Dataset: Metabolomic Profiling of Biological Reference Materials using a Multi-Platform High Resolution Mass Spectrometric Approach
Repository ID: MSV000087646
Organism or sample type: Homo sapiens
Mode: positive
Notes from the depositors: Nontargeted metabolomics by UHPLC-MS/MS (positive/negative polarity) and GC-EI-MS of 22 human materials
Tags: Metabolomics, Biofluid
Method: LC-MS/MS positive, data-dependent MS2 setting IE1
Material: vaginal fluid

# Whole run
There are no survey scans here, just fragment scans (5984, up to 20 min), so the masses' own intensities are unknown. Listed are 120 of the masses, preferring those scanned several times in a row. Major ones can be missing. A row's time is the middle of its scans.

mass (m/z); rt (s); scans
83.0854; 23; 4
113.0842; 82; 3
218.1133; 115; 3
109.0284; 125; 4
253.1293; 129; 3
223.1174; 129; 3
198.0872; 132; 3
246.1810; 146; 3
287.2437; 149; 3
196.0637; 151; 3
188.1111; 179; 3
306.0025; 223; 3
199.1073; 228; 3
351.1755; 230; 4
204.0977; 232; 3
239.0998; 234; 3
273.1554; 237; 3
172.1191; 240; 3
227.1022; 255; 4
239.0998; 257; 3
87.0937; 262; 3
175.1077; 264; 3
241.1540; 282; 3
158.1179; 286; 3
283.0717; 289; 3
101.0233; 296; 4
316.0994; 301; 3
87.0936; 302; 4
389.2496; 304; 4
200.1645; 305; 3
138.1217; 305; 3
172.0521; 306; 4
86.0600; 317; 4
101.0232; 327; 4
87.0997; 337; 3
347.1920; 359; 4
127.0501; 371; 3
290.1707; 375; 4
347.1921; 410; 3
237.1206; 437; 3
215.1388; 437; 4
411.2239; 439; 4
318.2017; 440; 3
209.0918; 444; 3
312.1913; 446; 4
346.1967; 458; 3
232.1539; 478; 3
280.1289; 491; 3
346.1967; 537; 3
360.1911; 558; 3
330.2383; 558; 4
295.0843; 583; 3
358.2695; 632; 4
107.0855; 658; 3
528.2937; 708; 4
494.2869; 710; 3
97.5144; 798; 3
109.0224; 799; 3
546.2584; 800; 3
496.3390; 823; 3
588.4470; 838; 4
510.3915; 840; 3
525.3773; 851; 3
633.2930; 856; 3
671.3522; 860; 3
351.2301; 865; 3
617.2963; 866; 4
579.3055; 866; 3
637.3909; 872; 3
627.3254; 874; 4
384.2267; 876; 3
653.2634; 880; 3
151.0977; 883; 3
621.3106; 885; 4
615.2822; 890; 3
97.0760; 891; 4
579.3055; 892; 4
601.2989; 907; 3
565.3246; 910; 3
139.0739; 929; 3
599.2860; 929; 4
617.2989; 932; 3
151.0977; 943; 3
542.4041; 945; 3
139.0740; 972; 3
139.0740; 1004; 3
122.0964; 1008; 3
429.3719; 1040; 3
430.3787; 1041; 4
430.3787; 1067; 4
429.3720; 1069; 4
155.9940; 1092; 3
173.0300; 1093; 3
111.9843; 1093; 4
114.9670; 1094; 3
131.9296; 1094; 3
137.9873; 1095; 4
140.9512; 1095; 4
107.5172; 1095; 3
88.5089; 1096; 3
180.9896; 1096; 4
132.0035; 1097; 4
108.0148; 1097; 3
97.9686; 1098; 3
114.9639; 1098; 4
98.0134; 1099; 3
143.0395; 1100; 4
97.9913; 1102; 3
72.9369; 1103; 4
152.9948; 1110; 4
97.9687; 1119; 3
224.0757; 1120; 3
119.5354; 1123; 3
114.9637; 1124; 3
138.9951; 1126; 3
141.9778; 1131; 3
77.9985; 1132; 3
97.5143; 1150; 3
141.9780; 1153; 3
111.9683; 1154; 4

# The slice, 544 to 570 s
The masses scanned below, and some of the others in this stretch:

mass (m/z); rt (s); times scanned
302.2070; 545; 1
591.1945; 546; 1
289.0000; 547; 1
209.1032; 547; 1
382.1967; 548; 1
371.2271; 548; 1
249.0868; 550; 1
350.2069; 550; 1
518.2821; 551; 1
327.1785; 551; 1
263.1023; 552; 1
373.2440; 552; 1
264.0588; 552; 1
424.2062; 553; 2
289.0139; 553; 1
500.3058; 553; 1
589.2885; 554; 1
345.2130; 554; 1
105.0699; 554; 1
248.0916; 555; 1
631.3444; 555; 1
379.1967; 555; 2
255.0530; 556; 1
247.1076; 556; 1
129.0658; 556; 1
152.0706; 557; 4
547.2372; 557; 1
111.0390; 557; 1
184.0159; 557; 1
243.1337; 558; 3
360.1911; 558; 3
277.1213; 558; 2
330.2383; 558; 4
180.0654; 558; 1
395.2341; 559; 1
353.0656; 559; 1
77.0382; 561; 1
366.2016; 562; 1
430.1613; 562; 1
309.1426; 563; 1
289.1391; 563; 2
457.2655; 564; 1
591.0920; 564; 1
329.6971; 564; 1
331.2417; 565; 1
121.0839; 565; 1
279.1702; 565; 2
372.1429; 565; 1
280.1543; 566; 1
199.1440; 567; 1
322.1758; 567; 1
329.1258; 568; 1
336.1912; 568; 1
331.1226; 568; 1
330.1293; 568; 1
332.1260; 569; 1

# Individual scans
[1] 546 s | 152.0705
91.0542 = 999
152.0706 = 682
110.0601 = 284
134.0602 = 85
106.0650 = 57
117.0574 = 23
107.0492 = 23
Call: Ion C8H10NO2+, likely [M+H]+ of C8H9NO2; structure open. Estimated probability 0.82.
Chance of each structure for C8H9NO2 [M+H]+: N-hydroxy-2-phenylacetamide, O=C(Cc1ccccc1)NO, p=12% | Benzyl carbamate, NC(=O)OCc1ccccc1, p=3% | not listed, p=85%
Fragment ions: 91.0542 = C7H7+ loss of CH3NO2 | 106.0650 = C7H8N+ loss of CH2O2 | 110.0601 = C6H8NO+ loss of C2H2O | 134.0602 = C8H8NO+ loss of H2O | 152.0706 = precursor

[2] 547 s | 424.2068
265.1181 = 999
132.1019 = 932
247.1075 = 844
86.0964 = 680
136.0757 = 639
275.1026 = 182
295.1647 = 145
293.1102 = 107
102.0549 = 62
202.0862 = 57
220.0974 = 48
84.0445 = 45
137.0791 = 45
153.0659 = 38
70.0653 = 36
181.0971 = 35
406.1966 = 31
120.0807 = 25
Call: [M+H]+ of C20H29N3O7; a weak lead is Glu-Leu-Tyr, CC(C)CC(NC(=O)C(N)CCC(=O)O)C(=O)NC(Cc1ccc(O)cc1)C(=O)O or something close to it. Estimated probability 0.52. Likely class: Polypeptides.
Fragment ions: 84.0445 = C4H6NO+ | 86.0964 = C5H12N+ | 102.0549 = C4H8NO2+ | 132.1019 = C6H14NO2+ | 136.0757 = C8H10NO+ | 202.0862 = C12H12NO2+ | 220.0974 = C12H14NO3+ | 247.1075 = C13H15N2O3+ | 265.1181 = C13H17N2O4+ | 275.1026 = C14H15N2O4+ | 295.1647 = C15H23N2O4+

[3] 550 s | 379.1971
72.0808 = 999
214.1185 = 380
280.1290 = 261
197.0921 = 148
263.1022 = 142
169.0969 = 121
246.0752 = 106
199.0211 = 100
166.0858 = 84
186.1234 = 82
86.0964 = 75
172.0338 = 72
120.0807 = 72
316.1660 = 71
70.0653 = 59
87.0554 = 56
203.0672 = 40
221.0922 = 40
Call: Likely Val-Asn-Phe, CC(C)C(N)C(=O)NC(CC(N)=O)C(=O)NC(Cc1ccccc1)C(=O)O or a close isomer (C18H26N4O5, [M+H]+). Estimated probability 0.75. Likely class: Polypeptides.
Fragment ions: 70.0653 = C4H8N+ | 72.0808 = C4H10N+ | 86.0964 = C5H12N+ | 87.0554 = C3H7N2O+ | 120.0807 = C8H10N+ | 166.0858 = C9H12NO2+ | 169.0969 = C8H13N2O2+ | 186.1234 = C8H16N3O2+ | 197.0921 = C9H13N2O3+ | 214.1185 = C9H16N3O3+ | 246.0752 = C13H12NO4+ | 263.1022 = C13H15N2O4+ | 280.1290 = C13H18N3O4+ loss of C5H9NO | 316.1660 = C17H22N3O3+ loss of CH5NO2

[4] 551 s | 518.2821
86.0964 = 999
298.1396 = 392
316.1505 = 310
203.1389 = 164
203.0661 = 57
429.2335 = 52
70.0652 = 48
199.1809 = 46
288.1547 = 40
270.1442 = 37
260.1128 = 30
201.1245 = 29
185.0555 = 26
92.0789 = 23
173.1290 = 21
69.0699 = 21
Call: Ion C22H40N5O9+, likely [M+H]+ of C22H39N5O9; structure open. Estimated probability 0.98. Likely class: Carboxylic acids and derivatives.
Fragment ions: 70.0652 = C4H8N+ | 86.0964 = C5H12N+ | 199.1809 = C11H23N2O+ | 203.0661 = C7H11N2O5+ | 203.1389 = C9H19N2O3+ | 298.1396 = C13H20N3O5+ | 316.1505 = C13H22N3O6+ | 429.2335 = C19H33N4O7+ loss of C3H7NO2

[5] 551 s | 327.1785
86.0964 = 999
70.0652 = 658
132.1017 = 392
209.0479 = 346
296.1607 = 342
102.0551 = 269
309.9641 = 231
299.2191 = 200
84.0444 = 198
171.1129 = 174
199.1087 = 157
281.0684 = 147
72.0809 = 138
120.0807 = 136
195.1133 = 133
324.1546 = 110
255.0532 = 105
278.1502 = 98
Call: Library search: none. No confident formula. Fragments with one fitting formula: 171.1129 C8H15N2O2+, 132.1017 C6H14NO2+, 120.0807 C8H10N+, 102.0551 C4H8NO2+, 86.0964 C5H12N+, 84.0444 C4H6NO+, 72.0809 C4H10N+, 70.0652 C4H8N+.

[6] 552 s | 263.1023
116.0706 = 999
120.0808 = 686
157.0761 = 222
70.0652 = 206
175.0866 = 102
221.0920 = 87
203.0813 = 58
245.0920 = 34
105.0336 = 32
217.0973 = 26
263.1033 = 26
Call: Ion C13H15N2O4+, likely [M+H]+ of C13H14N2O4; structure open. Estimated probability 0.71.
Chance of each structure for C13H14N2O4 [M+H]+: CC(=O)N1C(C(=O)O)CC2(O)c3ccccc3NC12, p=16% | not listed, p=84%
Fragment ions: 70.0652 = C4H8N+ | 116.0706 = C5H10NO2+ | 120.0808 = C8H10N+ | 157.0761 = C10H9N2+ | 175.0866 = C10H11N2O+ loss of C3H4O3 | 203.0813 = C11H11N2O2+ loss of C2H4O2 | 221.0920 = C11H13N2O3+ loss of C2H2O | 263.1033 = precursor

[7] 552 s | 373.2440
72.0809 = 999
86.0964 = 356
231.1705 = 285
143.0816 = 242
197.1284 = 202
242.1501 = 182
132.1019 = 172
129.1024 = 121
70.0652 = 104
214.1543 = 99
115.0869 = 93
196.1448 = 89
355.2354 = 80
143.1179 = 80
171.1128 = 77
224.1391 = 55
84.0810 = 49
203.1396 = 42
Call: Ion C17H33N4O5+, likely [M+H]+ of C17H32N4O5; structure open. Estimated probability 0.96. Likely class: Polypeptides.
Fragment ions: 70.0652 = C4H8N+ | 72.0809 = C4H10N+ | 84.0810 = C5H10N+ | 86.0964 = C5H12N+ | 115.0869 = C5H11N2O+ | 129.1024 = C6H13N2O+ | 132.1019 = C6H14NO2+ | 143.0816 = C6H11N2O2+ | 143.1179 = C7H15N2O+ | 171.1128 = C8H15N2O2+ | 196.1448 = C10H18N3O+ | 197.1284 = C10H17N2O2+ | 203.1396 = C9H19N2O3+ | 214.1543 = C10H20N3O2+ | 224.1391 = C11H18N3O2+ | 231.1705 = C11H23N2O3+ | 242.1501 = C11H20N3O3+

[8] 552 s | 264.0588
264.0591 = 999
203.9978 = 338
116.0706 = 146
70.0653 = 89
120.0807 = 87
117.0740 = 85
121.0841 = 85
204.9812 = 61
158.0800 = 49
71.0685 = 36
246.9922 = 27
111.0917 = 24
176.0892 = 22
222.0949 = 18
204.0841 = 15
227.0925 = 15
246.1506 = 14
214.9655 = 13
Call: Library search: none. No confident formula. Fragments with one fitting formula: 116.0706 C5H10NO2+, 70.0653 C4H8N+.

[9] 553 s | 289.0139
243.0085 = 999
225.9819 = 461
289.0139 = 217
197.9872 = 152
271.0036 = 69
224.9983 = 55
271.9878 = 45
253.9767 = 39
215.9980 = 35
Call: Ion C11H11Cl2N2O3+, likely [M+H]+ of C11H10Cl2N2O3; structure open. Estimated probability 0.95. Likely class: Indoles and derivatives.
Fragment ions: 197.9872 = C9H6Cl2N+ loss of C2H5NO3 | 224.9983 = C10H7Cl2N2+ loss of CH2O2 + H2O | 225.9819 = C10H6Cl2NO+ loss of CH5NO2 | 243.0085 = C10H9Cl2N2O+ loss of CH2O2 | 271.0036 = C11H9Cl2N2O2+ loss of H2O | 271.9878 = C11H8Cl2NO3+ loss of NH3 | 289.0139 = precursor

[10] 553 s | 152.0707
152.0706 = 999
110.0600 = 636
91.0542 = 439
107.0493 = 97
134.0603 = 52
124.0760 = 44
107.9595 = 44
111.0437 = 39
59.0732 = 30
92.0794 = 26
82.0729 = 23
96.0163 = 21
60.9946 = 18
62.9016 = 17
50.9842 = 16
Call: Composition C8H10NO2+; not identified further. Estimated probability 1.00.
Fragment ions: 91.0542 = C7H7+ loss of CH3NO2 | 107.0493 = C7H7O+ loss of CH3NO | 110.0600 = C6H8NO+ loss of C2H2O | 111.0437 = C6H7O2+ loss of C2H3N | 124.0760 = C7H10NO+ loss of CO | 134.0603 = C8H8NO+ loss of H2O | 152.0706 = precursor

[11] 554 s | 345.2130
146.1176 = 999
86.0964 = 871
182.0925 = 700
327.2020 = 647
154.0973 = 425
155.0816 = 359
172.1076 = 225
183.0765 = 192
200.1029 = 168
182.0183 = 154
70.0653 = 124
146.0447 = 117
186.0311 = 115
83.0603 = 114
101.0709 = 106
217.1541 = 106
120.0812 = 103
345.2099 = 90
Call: Ion C15H29N4O5+, likely [M+H]+ of C15H28N4O5; structure open. Estimated probability 1.00. Likely class: Polypeptides.
Chance of each structure for C15H28N4O5 [M+H]+: COC(=O)C(CC(C)C)NC(=O)C(C)NC(=O)C(N)CCC(N)=O (in silico), p=13% | CCC(C)C(NC(=O)C(C)NC(=O)C(N)CCC(N)=O)C(=O)OC (in silico), p=4% | not listed, p=83%
Fragment ions: 70.0653 = C4H8N+ | 83.0603 = C4H7N2+ | 86.0964 = C5H12N+ | 101.0709 = C4H9N2O+ | 120.0812 = C8H10N+ | 146.0447 = C5H8NO4+ | 146.1176 = C7H16NO2+ | 154.0973 = C7H12N3O+ | 155.0816 = C7H11N2O2+ | 172.1076 = C7H14N3O2+ | 182.0925 = C8H12N3O2+ | 183.0765 = C8H11N2O3+ | 186.0311 = C11H6O3+• | 200.1029 = C8H14N3O3+ | 217.1541 = C10H21N2O3+ | 327.2020 = C15H27N4O4+ loss of H2O | 345.2099 = precursor

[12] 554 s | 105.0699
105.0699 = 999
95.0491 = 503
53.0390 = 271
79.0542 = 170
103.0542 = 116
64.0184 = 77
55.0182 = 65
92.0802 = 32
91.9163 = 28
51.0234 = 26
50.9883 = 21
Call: Composition C8H9+; not identified further.

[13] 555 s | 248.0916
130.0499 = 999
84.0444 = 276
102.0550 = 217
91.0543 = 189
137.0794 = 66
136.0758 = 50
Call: [M+H-H2O]+ of C13H15NO5; a weak lead is N-Phenylacetylglutamic acid, O=C(O)CCC(NC(=O)Cc1ccccc1)C(=O)O or something close to it. Estimated probability 0.62. Likely class: Carboxylic acids and derivatives.
Chance of each structure for C13H15NO5 [M+H-H2O]+: N-Phenylacetylglutamic acid, O=C(O)CCC(NC(=O)Cc1ccccc1)C(=O)O, p=44% | not listed, p=56%
Fragment ions: 84.0444 = C4H6NO+ | 91.0543 = C7H7+ | 102.0550 = C4H8NO2+ | 130.0499 = C5H8NO3+ | 136.0758 = C8H10NO+

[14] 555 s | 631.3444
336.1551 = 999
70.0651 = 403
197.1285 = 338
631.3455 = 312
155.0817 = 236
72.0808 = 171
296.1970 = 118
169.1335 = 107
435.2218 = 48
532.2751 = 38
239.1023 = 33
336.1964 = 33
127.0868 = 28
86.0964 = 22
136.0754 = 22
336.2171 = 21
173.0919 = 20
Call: Ion C31H47N6O8+, likely [M+H]+ of C31H46N6O8; structure open. Estimated probability 1.00. Likely class: Polypeptides.
Chance of each structure for C31H46N6O8 [M+H]+: CC(C)C(N)C(=O)N1CCCC1C(=O)NC(C(=O)N1CCCC1C(=O)NCC(=O)NC(Cc1ccc(O)cc1)C(=O)O)C(C)C (in silico), p=15% | not listed, p=85%
Fragment ions: 70.0651 = C4H8N+ | 72.0808 = C4H10N+ | 155.0817 = C7H11N2O2+ | 169.1335 = C9H17N2O+ | 197.1285 = C10H17N2O2+ | 296.1970 = C15H26N3O3+ | 336.1551 = C16H22N3O5+ | 631.3455 = precursor

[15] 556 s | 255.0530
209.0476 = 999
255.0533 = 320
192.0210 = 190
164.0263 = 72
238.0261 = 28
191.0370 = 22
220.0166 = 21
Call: Ion C11H12ClN2O3+, likely [M+H]+ of C11H11ClN2O3; structure open. Estimated probability 0.92.
Chance of each structure for C11H11ClN2O3 [M+H]+: NC(CC1C(=O)Nc2cccc(Cl)c21)C(=O)O (in silico), p=10% | NC(CC1C(=O)Nc2ccc(Cl)cc21)C(=O)O (in silico), p=4% | not listed, p=86%
Fragment ions: 164.0263 = C9H7ClN+ loss of C2H5NO3 | 192.0210 = C10H7ClNO+ loss of CH5NO2 | 209.0476 = C10H10ClN2O+ loss of CH2O2 | 255.0533 = precursor

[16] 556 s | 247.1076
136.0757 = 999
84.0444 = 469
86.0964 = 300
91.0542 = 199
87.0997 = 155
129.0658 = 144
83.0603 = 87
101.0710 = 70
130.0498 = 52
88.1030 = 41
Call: Likely Phenylacetylglutamine, NC(=O)CCC(NC(=O)Cc1ccccc1)C(=O)O (C13H16N2O4, [M+H-H2O]+). Estimated probability 0.86. Likely class: Carboxylic acids and derivatives.
Chance of each structure: Phenylacetylglutamine, NC(=O)CCC(NC(=O)Cc1ccccc1)C(=O)O as [M+H-H2O]+, p=86% | Antineoplaston A10, O=C1CCC(NC(=O)Cc2ccccc2)C(=O)N1 as [M+H]+, p=7% | not listed, p=7%
Fragment ions: 83.0603 = C4H7N2+ | 84.0444 = C4H6NO+ | 91.0542 = C7H7+ benzyl/tropylium | 101.0710 = C4H9N2O+ | 129.0658 = C5H9N2O2+ | 130.0498 = C5H8NO3+ (piece *C(CCC(N)=O)C(=O)O) | 136.0757 = C8H10NO+ (piece *NC(=O)Cc1ccccc1)

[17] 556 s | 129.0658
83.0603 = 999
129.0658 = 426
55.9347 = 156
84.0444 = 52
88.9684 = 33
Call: Ion C5H9N2O2+, likely [M+H]+ of C5H8N2O2; structure open. Estimated probability 0.87. Likely class: Carboxylic acids and derivatives.
Chance of each structure for C5H8N2O2 [M+H]+: 1,4,5,6-tetrahydropyridazine-6-carboxylic acid, O=C(O)C1CCC=NN1, p=9% | 3-methyl-4,5-dihydro-1H-pyrazole-5-carboxylic acid, CC1=NNC(C(=O)O)C1, p=8% | 1,2,5,6-tetrahydropyrimidine-6-carboxylic acid, O=C(O)C1CC=NCN1, p=7% | 2-Amino-4-cyanobutanoic acid, N#CCCC(N)C(=O)O, p=6% | not listed, p=70%
Fragment ions: 83.0603 = C4H7N2+ loss of CH2O2 | 84.0444 = C4H6NO+ loss of CH3NO | 129.0658 = precursor

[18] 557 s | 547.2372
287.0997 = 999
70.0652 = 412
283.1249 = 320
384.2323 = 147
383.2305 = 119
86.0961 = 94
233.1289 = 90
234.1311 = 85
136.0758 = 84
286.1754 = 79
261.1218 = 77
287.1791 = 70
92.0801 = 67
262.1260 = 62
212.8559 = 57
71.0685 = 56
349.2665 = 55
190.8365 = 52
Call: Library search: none. No confident formula. Fragments with one fitting formula: 136.0758 C8H10NO+, 86.0961 C5H12N+, 70.0652 C4H8N+.

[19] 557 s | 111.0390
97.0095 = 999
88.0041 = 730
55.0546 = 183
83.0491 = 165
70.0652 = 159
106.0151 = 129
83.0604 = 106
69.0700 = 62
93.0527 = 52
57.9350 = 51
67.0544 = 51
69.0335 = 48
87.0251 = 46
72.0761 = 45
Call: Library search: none. No confident formula.

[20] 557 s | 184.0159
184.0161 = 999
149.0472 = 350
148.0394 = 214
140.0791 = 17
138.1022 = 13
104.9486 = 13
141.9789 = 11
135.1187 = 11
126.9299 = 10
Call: Ion C8H7ClNO2+, likely [M+H]+ of C8H6ClNO2; structure open. Estimated probability 0.88.
Fragment ions: 148.0394 = C8H6NO2+ loss of HCl | 149.0472 = C8H7NO2+• | 184.0161 = precursor

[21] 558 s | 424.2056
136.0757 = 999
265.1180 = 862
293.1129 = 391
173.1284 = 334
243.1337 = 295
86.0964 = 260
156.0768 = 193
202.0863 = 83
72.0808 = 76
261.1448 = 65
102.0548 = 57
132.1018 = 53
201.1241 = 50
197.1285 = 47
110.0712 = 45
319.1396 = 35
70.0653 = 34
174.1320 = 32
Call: [M+H]+ of C20H29N3O7; a weak lead is Tyr-Glu-Ile, CCC(C)C(NC(=O)C(CCC(=O)O)NC(=O)C(N)Cc1ccc(O)cc1)C(=O)O or something close to it. Estimated probability 0.52.
Chance of each structure for C20H29N3O7 [M+H]+: Tyr-Glu-Ile, CCC(C)C(NC(=O)C(CCC(=O)O)NC(=O)C(N)Cc1ccc(O)cc1)C(=O)O, p=5% | Tyr-Glu-Leu, CC(C)CC(NC(=O)C(CCC(=O)O)NC(=O)C(N)Cc1ccc(O)cc1)C(=O)O, p=5% | not listed, p=90%
Fragment ions: 72.0808 = C4H10N+ | 86.0964 = C5H12N+ | 102.0548 = C4H8NO2+ | 110.0712 = C5H8N3+ | 132.1018 = C6H14NO2+ | 136.0757 = C8H10NO+ | 156.0768 = C6H10N3O2+ | 173.1284 = C8H17N2O2+ | 197.1285 = C10H17N2O2+ | 201.1241 = C9H17N2O3+ | 202.0863 = C12H12NO2+ | 243.1337 = C11H19N2O4+ | 261.1448 = C11H21N2O5+ | 265.1180 = C13H17N2O4+ | 293.1129 = C14H17N2O5+

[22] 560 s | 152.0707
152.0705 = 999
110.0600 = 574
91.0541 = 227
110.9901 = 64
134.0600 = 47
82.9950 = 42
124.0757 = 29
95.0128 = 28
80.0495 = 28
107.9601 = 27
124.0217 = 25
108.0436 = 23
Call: Likely Acetaminophen, CC(=O)Nc1ccc(O)cc1 (C8H9NO2, [M+H]+). Estimated probability 0.76.
Chance of each structure for C8H9NO2 [M+H]+: Acetaminophen, CC(=O)Nc1ccc(O)cc1, p=76% | not listed, p=24%
Fragment ions: 80.0495 = C5H6N+ loss of C3H4O2 | 91.0541 = C7H7+ loss of CH3NO2 | 95.0128 = C5H3O2+ loss of C3H7N | 110.0600 = C6H8NO+ loss of C2H2O | 124.0757 = C7H10NO+ loss of CO | 134.0600 = C8H8NO+ loss of H2O | 152.0705 = precursor

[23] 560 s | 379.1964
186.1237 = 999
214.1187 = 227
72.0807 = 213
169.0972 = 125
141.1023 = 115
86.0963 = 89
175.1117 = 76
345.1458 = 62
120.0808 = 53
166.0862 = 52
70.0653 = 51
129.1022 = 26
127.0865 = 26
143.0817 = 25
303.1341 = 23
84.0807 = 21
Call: [M+H]+ of C18H26N4O5; a weak lead is Asn-Val-Phe, CC(C)C(NC(=O)C(N)CC(N)=O)C(=O)NC(Cc1ccccc1)C(=O)O or something close to it. Estimated probability 0.67. Likely class: Polypeptides.
Fragment ions: 70.0653 = C4H8N+ | 72.0807 = C4H10N+ | 86.0963 = C5H12N+ | 120.0808 = C8H10N+ | 141.1023 = C7H13N2O+ | 166.0862 = C9H12NO2+ | 169.0972 = C8H13N2O2+ | 175.1117 = C12H15O+ | 186.1237 = C8H16N3O2+ | 214.1187 = C9H16N3O3+

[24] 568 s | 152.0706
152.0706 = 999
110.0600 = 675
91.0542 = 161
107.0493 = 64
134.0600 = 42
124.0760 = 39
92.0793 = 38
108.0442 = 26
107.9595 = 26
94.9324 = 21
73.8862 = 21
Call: Composition C8H10NO2+; not identified further. Estimated probability 1.00.
Fragment ions: 91.0542 = C7H7+ loss of CH3NO2 | 107.0493 = C7H7O+ loss of CH3NO | 110.0600 = C6H8NO+ loss of C2H2O | 124.0760 = C7H10NO+ loss of CO | 134.0600 = C8H8NO+ loss of H2O | 152.0706 = precursor

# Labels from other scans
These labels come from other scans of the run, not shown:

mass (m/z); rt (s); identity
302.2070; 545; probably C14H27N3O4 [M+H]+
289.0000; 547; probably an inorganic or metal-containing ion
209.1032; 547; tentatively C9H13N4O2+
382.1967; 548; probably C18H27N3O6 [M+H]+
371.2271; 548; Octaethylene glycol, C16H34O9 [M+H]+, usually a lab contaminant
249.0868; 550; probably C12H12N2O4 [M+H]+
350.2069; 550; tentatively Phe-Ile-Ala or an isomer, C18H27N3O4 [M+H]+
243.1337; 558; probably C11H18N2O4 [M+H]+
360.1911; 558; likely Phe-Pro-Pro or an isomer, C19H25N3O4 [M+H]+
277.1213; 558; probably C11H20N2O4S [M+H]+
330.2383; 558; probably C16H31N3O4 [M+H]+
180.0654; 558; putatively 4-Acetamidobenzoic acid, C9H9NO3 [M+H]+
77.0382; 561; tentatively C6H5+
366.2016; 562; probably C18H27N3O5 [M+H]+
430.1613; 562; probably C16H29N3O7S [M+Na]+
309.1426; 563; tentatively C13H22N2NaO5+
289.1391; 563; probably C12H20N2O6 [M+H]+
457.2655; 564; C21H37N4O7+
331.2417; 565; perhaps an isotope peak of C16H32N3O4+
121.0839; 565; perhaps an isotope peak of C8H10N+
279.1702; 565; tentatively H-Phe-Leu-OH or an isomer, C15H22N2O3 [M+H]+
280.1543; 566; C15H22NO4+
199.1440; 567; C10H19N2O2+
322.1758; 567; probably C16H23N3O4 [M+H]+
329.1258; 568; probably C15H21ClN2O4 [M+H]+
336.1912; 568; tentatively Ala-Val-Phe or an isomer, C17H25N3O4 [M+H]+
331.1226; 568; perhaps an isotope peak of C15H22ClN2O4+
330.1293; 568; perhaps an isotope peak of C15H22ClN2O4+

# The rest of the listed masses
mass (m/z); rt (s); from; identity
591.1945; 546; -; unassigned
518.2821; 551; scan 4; probably C22H39N5O9 [M+H]+
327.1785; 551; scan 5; unassigned
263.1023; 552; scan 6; probably C13H14N2O4 [M+H]+
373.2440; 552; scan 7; probably C17H32N4O5 [M+H]+
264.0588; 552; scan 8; unassigned
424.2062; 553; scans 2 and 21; tentatively Glu-Leu-Tyr or an isomer, C20H29N3O7 [M+H]+
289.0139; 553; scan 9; probably C11H10Cl2N2O3 [M+H]+
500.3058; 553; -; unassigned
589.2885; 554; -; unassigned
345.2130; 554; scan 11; probably C15H28N4O5 [M+H]+
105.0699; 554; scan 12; probably C8H9+
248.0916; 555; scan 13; tentatively N-Phenylacetylglutamic acid or an isomer, C13H15NO5 [M+H-H2O]+
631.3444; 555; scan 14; probably C31H46N6O8 [M+H]+
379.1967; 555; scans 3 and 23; likely Val-Asn-Phe or an isomer, C18H26N4O5 [M+H]+
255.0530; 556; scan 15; probably C11H11ClN2O3 [M+H]+
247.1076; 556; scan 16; likely Phenylacetylglutamine, C13H16N2O4 [M+H-H2O]+
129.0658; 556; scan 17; probably C5H8N2O2 [M+H]+
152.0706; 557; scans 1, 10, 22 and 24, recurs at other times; likely Acetaminophen, C8H9NO2 [M+H]+ (perhaps background, or a peak's tail)
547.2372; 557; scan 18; unassigned
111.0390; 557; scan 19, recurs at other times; unassigned (perhaps background, or a peak's tail)
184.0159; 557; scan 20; probably C8H6ClNO2 [M+H]+
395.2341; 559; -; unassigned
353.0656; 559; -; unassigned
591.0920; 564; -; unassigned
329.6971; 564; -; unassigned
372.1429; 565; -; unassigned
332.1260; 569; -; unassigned